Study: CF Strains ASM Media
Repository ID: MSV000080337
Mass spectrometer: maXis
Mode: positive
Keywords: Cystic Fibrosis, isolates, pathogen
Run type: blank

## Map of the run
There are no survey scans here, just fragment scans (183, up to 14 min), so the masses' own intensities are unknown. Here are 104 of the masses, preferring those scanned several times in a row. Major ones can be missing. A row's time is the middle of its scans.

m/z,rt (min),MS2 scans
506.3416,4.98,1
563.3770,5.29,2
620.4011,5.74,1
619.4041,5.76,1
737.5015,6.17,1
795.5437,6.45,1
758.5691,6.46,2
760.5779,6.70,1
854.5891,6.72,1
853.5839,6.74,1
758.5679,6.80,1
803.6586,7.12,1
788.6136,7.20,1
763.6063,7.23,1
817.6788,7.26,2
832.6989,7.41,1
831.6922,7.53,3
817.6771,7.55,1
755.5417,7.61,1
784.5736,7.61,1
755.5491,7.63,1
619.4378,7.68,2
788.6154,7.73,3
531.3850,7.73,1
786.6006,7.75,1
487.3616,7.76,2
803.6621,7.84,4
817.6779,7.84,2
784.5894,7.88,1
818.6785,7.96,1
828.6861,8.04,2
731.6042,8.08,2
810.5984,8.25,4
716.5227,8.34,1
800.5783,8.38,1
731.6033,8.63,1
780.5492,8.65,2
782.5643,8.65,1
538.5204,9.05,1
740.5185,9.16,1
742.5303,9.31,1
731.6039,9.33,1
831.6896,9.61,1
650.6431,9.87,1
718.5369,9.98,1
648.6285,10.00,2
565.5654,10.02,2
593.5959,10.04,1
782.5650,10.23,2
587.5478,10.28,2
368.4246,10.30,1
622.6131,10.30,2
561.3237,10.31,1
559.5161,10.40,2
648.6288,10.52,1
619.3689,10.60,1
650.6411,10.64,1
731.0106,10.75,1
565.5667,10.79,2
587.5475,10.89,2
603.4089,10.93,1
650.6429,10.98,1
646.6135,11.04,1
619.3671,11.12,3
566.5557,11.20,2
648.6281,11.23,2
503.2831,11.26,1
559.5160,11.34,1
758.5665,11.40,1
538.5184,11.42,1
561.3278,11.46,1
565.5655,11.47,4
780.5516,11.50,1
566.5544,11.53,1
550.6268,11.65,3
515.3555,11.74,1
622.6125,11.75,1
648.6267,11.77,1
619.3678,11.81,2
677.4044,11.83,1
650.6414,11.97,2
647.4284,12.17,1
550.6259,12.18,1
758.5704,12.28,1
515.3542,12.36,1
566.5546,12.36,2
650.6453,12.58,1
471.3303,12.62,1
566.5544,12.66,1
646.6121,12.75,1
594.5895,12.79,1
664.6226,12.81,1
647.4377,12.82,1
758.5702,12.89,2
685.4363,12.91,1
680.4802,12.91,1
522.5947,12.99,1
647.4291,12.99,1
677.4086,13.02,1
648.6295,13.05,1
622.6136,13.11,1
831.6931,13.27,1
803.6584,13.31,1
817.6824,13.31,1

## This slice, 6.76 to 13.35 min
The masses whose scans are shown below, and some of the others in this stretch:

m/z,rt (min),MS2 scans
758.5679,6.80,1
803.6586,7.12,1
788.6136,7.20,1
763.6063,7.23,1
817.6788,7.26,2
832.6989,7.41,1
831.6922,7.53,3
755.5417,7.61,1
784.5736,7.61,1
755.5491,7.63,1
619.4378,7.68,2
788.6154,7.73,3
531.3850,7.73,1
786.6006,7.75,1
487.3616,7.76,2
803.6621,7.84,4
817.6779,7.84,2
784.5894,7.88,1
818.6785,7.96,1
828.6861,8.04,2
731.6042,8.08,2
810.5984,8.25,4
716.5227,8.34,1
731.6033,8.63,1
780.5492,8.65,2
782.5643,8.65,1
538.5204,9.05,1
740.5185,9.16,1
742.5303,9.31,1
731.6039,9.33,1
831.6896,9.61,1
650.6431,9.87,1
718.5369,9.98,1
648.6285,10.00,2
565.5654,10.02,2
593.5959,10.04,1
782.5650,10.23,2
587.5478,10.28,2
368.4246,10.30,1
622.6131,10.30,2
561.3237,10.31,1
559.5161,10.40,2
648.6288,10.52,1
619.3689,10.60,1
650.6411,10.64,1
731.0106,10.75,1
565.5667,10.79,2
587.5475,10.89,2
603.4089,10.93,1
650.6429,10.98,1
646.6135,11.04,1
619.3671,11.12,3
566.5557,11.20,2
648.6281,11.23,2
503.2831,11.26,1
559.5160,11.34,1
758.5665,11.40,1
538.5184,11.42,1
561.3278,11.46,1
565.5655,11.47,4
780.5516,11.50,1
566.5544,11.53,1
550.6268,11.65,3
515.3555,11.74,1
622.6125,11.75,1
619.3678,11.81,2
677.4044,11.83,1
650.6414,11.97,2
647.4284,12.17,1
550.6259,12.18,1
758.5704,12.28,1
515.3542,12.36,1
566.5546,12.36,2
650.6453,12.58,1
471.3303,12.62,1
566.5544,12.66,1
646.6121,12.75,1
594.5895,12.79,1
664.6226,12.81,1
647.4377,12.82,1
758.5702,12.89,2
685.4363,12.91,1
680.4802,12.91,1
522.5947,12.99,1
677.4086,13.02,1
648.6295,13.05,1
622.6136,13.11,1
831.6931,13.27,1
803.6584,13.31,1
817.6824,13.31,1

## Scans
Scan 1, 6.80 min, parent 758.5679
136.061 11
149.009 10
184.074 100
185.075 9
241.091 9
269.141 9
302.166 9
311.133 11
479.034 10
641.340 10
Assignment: Level 3: PC 34:2 | C42H80NO8P | [M+H]+.
Annotated peaks: m/z 136.061 C4H10NO4+; m/z 184.074 C5H15NO4P+

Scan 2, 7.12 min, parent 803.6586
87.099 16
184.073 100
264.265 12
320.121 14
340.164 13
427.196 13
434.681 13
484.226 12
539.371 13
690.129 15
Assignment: Best ion formula, uncertain: C45H92N2O7P+. A better scan would help confirm this.

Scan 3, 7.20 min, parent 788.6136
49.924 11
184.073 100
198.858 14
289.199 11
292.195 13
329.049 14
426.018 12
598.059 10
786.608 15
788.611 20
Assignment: Fragments are those of a phosphatidylcholine. Mass fits PC 36:1, C44H86NO8P, as [M+H]+.
Annotated peaks: m/z 184.073 C5H15NO4P+; m/z 289.199 C15H29O5+

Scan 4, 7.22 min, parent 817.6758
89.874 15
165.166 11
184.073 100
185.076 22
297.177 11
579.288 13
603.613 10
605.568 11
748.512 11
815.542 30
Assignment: Probably PC O-38:2, C46H90NO7P, as [M+NH4]+. A better scan would help confirm this.
Annotated peaks: m/z 184.073 C5H15NO4P+

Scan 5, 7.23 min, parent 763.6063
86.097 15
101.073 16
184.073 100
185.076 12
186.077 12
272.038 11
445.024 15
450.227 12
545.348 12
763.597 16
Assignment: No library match. Formula: undetermined. Small ions: 86.097 C5H12N+.

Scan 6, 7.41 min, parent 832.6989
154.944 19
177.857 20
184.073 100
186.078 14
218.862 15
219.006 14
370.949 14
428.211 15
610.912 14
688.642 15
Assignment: Best ion formula, uncertain: C47H96N2O7P+. What was isolated is the M+1 isotope of that ion.

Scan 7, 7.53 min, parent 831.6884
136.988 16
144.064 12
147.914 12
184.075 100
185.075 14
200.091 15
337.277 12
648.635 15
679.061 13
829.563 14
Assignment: Best ion formula, uncertain: C47H96N2O7P+.
Annotated peaks: m/z 200.091 C9H14NO4+

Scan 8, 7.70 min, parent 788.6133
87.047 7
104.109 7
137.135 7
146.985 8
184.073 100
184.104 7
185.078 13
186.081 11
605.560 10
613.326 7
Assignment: Probably PC 36:1, C44H86NO8P, as [M+H]+.
Annotated peaks: m/z 146.985 C4H4O4P+; m/z 184.073 C5H15NO4P+; m/z 605.560 C36H78O4P+

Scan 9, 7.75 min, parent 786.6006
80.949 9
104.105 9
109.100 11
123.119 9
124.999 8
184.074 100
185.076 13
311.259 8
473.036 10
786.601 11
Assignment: Fragments are those of a phosphatidylcholine. Mass fits PC 36:2, C44H84NO8P, as [M+H]+.
Annotated peaks: m/z 109.100 C8H13+; m/z 124.999 C2H6O4P+; m/z 184.074 C5H15NO4P+; m/z 311.259 C19H35O3+; m/z 786.601 C44H85NO8P+ (precursor)

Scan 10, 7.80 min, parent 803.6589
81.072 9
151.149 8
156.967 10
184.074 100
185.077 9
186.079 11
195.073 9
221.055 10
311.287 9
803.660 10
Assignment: Best ion formula, uncertain: C45H92N2O7P+.
Annotated peaks: m/z 151.149 C11H19+; m/z 184.074 C5H15NO4P+; m/z 803.660 C45H92N2O7P+ (precursor)

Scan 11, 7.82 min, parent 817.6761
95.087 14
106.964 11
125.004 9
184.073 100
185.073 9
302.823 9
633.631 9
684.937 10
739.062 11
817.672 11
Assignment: A weak lead: PC O-38:2, C46H90NO7P, [M+NH4]+. A better scan would help confirm this.
Annotated peaks: m/z 95.087 C7H11+; m/z 184.073 C5H15NO4P+; m/z 633.631 C41H81N2O2+; m/z 817.672 C46H94N2O7P+ (precursor)

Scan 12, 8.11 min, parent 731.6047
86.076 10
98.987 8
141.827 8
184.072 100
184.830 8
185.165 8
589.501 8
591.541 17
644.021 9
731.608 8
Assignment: [M+H]+ of SM 36:1;O2, C41H83N2O6P (rule-based lipid annotation).
Annotated peaks: m/z 184.072 C5H15NO4P+; m/z 185.165 C10H21N2O+; m/z 591.541 C37H71N2O3+; m/z 731.608 C41H84N2O6P+ (precursor)

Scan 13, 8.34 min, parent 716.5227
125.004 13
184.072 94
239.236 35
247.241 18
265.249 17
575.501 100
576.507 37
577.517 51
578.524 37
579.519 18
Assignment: Composition C39H75NO8P+; not identified further.
Annotated peaks: m/z 184.072 C5H15NO4P+; m/z 239.236 C16H31O+; m/z 247.241 C18H31+; m/z 575.501 C37H67O4+; m/z 577.517 C37H69O4+

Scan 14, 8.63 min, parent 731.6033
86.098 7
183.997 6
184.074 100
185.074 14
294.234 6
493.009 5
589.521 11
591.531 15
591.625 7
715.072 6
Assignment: Lipid: SM 36:1;O2 (C41H83N2O6P, [M+H]+). Sum composition; the individual chains are not resolved.
Annotated peaks: m/z 86.098 C5H12N+; m/z 184.074 C5H15NO4P+

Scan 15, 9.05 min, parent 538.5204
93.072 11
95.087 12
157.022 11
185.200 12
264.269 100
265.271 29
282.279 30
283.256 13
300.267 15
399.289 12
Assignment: ceramide; Cer 18:1;O2/16:0; C34H67NO3; [M+H]+. Double-bond positions are not determined.
Annotated peaks: m/z 95.087 C7H11+; m/z 264.269 C18H34N+; m/z 282.279 C18H36NO+

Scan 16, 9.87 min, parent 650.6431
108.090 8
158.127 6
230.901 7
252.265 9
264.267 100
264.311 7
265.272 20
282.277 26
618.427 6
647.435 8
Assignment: [M+H]+ of Cer 18:1;O2/24:0, C42H83NO3 (rule-based lipid annotation).
Annotated peaks: m/z 264.267 C18H34N+; m/z 282.277 C18H36NO+

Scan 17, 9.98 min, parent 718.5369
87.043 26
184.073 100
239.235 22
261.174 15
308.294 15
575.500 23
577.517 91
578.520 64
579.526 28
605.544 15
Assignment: Composition C39H77NO8P+; not identified further.
Annotated peaks: m/z 87.043 C4H7O2+; m/z 184.073 C5H15NO4P+; m/z 239.235 C16H31O+; m/z 308.294 C20H38NO+; m/z 577.517 C37H69O4+

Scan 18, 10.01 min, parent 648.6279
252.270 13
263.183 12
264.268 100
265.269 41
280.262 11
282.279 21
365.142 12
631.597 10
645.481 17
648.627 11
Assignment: Lipid: Cer 18:1;O2/24:1 (C42H81NO3, [M+H]+).
Annotated peaks: m/z 252.270 C17H34N+; m/z 264.268 C18H34N+; m/z 280.262 C18H34NO+; m/z 282.279 C18H36NO+; m/z 631.597 C42H79O3+ loss of NH3; m/z 648.627 C42H82NO3+ (precursor)

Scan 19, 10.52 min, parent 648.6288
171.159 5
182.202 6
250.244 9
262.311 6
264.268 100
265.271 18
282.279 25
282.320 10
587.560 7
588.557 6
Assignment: Lipid: Cer 18:1;O2/24:1 (C42H81NO3, [M+H]+).
Annotated peaks: m/z 264.268 C18H34N+; m/z 282.279 C18H36NO+

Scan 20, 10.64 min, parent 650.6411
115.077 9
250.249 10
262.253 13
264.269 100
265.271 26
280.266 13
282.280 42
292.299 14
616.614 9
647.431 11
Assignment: Cer 18:1;O2/24:0, C42H83NO3, [M+H]+; ceramide by its class-specific fragments.
Annotated peaks: m/z 115.077 C6H11O2+; m/z 262.253 C18H32N+; m/z 264.269 C18H34N+; m/z 282.280 C18H36NO+; m/z 292.299 C20H38N+

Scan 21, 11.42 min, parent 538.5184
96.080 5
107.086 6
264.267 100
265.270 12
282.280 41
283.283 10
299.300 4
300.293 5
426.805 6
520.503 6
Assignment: Fragments are those of a ceramide. Mass fits Cer 18:1;O2/16:0, C34H67NO3, as [M+H]+.
Annotated peaks: m/z 96.080 C6H10N+; m/z 107.086 C8H11+; m/z 264.267 C18H34N+; m/z 282.280 C18H36NO+

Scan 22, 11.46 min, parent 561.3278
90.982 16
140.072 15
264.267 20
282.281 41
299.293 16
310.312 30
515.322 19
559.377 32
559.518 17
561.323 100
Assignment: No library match. Formula: undetermined. Neutral losses: CH2O2 to 515.322. Small ions: 140.072 C7H10NO2+.

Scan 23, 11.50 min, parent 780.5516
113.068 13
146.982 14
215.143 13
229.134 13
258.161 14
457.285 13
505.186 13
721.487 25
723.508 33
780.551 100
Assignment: Best ion formula, uncertain: C44H79NO8P+.

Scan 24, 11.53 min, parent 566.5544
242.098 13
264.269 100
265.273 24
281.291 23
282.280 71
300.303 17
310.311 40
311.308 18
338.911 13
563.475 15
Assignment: Composition C36H72NO3+; not identified further. A better scan would help confirm this.

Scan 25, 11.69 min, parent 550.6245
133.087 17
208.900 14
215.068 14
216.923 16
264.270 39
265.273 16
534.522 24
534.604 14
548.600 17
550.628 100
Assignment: Best ion formula, uncertain: C38H80N+. A better scan would help confirm this. Some main peaks are unassigned, so the spectrum may be mixed.

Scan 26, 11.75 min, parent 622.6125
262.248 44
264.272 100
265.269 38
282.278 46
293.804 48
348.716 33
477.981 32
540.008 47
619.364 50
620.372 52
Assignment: Best ion formula, uncertain: C40H80NO3+.

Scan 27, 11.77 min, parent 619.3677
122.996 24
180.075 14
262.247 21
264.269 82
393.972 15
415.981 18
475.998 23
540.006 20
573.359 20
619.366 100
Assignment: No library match. Formula: undetermined. Neutral losses: CH2O2 to 573.359.

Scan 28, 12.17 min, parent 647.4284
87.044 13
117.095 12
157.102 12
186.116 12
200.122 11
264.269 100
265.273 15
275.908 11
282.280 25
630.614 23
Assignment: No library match. Formula: undetermined. Small ions: 157.102 C12H13+, 87.044 C4H7O2+.

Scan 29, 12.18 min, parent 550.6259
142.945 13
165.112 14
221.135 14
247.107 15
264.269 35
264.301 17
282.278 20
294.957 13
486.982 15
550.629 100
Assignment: Best ion formula, uncertain: C38H80N+. A better scan would help confirm this. Some main peaks are unassigned, so the spectrum may be mixed.

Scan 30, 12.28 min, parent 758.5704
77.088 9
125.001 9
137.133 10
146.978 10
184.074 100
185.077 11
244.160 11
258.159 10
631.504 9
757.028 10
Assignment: Lipid PC 34:2 (C42H80NO8P, [M+H]+); chains and positions are not fixed.
Annotated peaks: m/z 125.001 C2H6O4P+; m/z 137.133 C10H17+; m/z 184.074 C5H15NO4P+; m/z 631.504 C36H72O6P+

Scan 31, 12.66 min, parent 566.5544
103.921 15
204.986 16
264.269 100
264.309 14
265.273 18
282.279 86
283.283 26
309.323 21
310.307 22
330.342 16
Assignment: ceramide; Cer 18:1;O2/18:0; C36H71NO3; [M+H]+.
Annotated peaks: m/z 264.269 C18H34N+; m/z 282.279 C18H36NO+

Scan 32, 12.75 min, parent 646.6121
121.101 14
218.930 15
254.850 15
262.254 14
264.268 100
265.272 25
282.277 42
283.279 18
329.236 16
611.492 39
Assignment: ceramide; Cer 18:1;O2/24:2; C42H79NO3; [M+H]+.
Annotated peaks: m/z 121.101 C9H13+; m/z 262.254 C18H32N+; m/z 264.268 C18H34N+; m/z 282.277 C18H36NO+

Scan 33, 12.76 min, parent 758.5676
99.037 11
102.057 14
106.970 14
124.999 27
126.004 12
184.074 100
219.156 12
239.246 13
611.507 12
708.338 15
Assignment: Likely formula C42H80NO8P ([M+H]+, ion C42H81NO8P+).

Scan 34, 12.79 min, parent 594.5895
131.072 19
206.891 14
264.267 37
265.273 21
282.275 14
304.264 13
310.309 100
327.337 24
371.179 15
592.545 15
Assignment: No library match. Formula candidates: C37H76N3O2+ 0.22.

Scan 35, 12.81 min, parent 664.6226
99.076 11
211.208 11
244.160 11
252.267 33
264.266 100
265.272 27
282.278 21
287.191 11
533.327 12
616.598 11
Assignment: Best ion formula, uncertain: C42H82NO4+.

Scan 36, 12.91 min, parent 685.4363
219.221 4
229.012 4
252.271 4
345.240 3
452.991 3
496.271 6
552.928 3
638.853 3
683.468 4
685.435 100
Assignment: Composition C42H63NaO4P+; not identified further. Another ion of the same compound would help confirm this.

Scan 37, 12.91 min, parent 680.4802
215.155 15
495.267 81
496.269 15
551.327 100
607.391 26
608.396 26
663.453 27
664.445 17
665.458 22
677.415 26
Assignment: Best ion formula, uncertain: C42H67NO4P+. Class: Organic phosphoric acids and derivatives.
Annotated peaks: m/z 495.267 C30H40O4P+; m/z 551.327 C34H48O4P+; m/z 607.391 C38H56O4P+ loss of C4H11N; m/z 663.453 C42H64O4P+ loss of NH3; m/z 664.445 C41H63NO4P+ loss of CH4

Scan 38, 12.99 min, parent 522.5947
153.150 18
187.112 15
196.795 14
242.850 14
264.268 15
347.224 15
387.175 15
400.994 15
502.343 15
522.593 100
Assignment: Best ion formula, uncertain: C36H76N+. A better scan would help confirm this. Some main peaks are unassigned, so the spectrum may be mixed.

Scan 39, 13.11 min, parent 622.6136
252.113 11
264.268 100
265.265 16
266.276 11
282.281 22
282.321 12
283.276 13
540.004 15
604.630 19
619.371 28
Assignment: Fragments are those of a ceramide. Mass fits Cer 18:1;O2/22:0, C40H79NO3, as [M+H]+. Double-bond positions are not determined.
Annotated peaks: m/z 264.268 C18H34N+; m/z 282.281 C18H36NO+

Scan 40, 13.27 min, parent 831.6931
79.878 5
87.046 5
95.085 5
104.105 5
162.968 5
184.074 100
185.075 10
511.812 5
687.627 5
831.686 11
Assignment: Likely formula C47H95N2O7P ([M+H]+, ion C47H96N2O7P+).
Annotated peaks: m/z 95.085 C7H11+; m/z 184.074 C5H15NO4P+; m/z 831.686 C47H96N2O7P+ (precursor)

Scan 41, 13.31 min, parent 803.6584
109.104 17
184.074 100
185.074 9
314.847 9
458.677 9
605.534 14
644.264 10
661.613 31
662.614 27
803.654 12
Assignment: Likely formula C45H91N2O7P ([M+H]+, ion C45H92N2O7P+). A better scan would help confirm this.
Annotated peaks: m/z 184.074 C5H15NO4P+; m/z 803.654 C45H92N2O7P+ (precursor)

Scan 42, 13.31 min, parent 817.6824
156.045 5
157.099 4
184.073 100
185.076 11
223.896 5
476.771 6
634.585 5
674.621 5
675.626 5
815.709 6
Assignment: Best ion formula, uncertain: C46H94N2O7P+.
Annotated peaks: m/z 156.045 C10H6NO+; m/z 184.073 C5H15NO4P+; m/z 634.585 C37H81NO4P+; m/z 674.621 C40H85NO4P+

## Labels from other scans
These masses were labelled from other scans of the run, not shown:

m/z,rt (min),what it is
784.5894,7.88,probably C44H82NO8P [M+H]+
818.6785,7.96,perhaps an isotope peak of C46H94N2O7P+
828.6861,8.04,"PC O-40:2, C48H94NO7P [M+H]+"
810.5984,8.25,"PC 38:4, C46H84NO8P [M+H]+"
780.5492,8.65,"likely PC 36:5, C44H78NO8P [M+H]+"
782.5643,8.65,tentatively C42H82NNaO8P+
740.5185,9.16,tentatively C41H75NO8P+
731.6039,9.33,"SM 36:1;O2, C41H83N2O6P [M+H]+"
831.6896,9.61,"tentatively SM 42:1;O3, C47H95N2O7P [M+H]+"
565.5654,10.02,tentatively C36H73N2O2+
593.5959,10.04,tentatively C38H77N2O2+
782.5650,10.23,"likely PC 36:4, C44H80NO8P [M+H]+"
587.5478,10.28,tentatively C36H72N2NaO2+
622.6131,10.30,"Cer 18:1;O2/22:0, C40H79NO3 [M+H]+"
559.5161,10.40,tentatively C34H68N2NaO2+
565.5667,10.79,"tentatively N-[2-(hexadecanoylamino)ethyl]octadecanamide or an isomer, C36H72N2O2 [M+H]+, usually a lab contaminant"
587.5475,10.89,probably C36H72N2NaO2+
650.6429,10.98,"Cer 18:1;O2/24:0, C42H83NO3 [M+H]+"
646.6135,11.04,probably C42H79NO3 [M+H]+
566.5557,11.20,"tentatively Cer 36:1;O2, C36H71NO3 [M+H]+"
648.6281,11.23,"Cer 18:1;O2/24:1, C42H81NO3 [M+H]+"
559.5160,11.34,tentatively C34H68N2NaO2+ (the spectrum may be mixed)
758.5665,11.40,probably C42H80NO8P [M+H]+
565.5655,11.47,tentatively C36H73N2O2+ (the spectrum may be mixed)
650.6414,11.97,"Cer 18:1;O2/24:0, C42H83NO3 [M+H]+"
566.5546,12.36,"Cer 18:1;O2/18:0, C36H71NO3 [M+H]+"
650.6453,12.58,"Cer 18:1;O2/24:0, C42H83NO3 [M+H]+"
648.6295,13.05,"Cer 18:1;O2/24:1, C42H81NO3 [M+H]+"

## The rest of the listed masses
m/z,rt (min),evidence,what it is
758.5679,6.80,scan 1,"PC 34:2, C42H80NO8P [M+H]+"
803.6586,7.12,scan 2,tentatively C45H92N2O7P+
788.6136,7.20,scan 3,"PC 36:1, C44H86NO8P [M+H]+"
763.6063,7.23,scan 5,unknown
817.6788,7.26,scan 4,"likely PC O-38:2, C46H90NO7P [M+NH4]+"
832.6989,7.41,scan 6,perhaps an isotope peak of C47H96N2O7P+
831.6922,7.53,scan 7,tentatively C47H96N2O7P+
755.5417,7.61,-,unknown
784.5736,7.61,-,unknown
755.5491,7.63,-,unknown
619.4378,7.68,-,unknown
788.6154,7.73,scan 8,"likely PC 36:1, C44H86NO8P [M+H]+"
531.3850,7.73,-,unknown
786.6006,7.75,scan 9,"PC 36:2, C44H84NO8P [M+H]+"
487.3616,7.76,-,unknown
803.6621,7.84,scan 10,tentatively C45H92N2O7P+
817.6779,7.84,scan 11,"tentatively PC O-38:2, C46H90NO7P [M+NH4]+"
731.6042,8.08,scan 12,"SM 36:1;O2, C41H83N2O6P [M+H]+"
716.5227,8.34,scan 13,C39H75NO8P+
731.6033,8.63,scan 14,"SM 36:1;O2, C41H83N2O6P [M+H]+"
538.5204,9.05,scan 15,"Cer 18:1;O2/16:0, C34H67NO3 [M+H]+"
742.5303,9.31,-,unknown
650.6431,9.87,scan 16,"Cer 18:1;O2/24:0, C42H83NO3 [M+H]+"
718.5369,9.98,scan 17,C39H77NO8P+
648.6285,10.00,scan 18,"Cer 18:1;O2/24:1, C42H81NO3 [M+H]+"
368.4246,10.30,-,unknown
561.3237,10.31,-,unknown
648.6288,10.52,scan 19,"Cer 18:1;O2/24:1, C42H81NO3 [M+H]+"
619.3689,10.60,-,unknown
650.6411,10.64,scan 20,"Cer 18:1;O2/24:0, C42H83NO3 [M+H]+"
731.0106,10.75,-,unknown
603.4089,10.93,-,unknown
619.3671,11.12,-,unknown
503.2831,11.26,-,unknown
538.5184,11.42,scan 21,"Cer 18:1;O2/16:0, C34H67NO3 [M+H]+"
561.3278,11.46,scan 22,unknown
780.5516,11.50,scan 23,tentatively C44H79NO8P+
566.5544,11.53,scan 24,probably C36H72NO3+
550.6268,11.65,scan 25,tentatively C38H80N+ (the spectrum may be mixed)
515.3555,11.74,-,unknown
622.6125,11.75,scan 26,tentatively C40H80NO3+
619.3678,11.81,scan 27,unknown
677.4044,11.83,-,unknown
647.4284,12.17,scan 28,unknown
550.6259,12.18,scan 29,tentatively C38H80N+ (the spectrum may be mixed)
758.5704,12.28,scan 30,"PC 34:2, C42H80NO8P [M+H]+"
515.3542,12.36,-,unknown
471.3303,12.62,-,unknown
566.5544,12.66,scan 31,"Cer 18:1;O2/18:0, C36H71NO3 [M+H]+"
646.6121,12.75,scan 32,"Cer 18:1;O2/24:2, C42H79NO3 [M+H]+"
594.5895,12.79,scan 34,unknown
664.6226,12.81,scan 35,tentatively C42H82NO4+
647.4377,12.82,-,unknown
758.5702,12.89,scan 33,probably C42H80NO8P [M+H]+
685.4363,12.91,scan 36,probably C42H63NaO4P+
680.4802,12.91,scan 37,tentatively C42H67NO4P+
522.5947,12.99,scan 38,tentatively C36H76N+ (the spectrum may be mixed)
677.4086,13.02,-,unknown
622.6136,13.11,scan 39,"Cer 18:1;O2/22:0, C40H79NO3 [M+H]+"
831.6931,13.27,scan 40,probably C47H95N2O7P [M+H]+
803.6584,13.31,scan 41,probably C45H91N2O7P [M+H]+
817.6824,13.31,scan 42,tentatively C46H94N2O7P+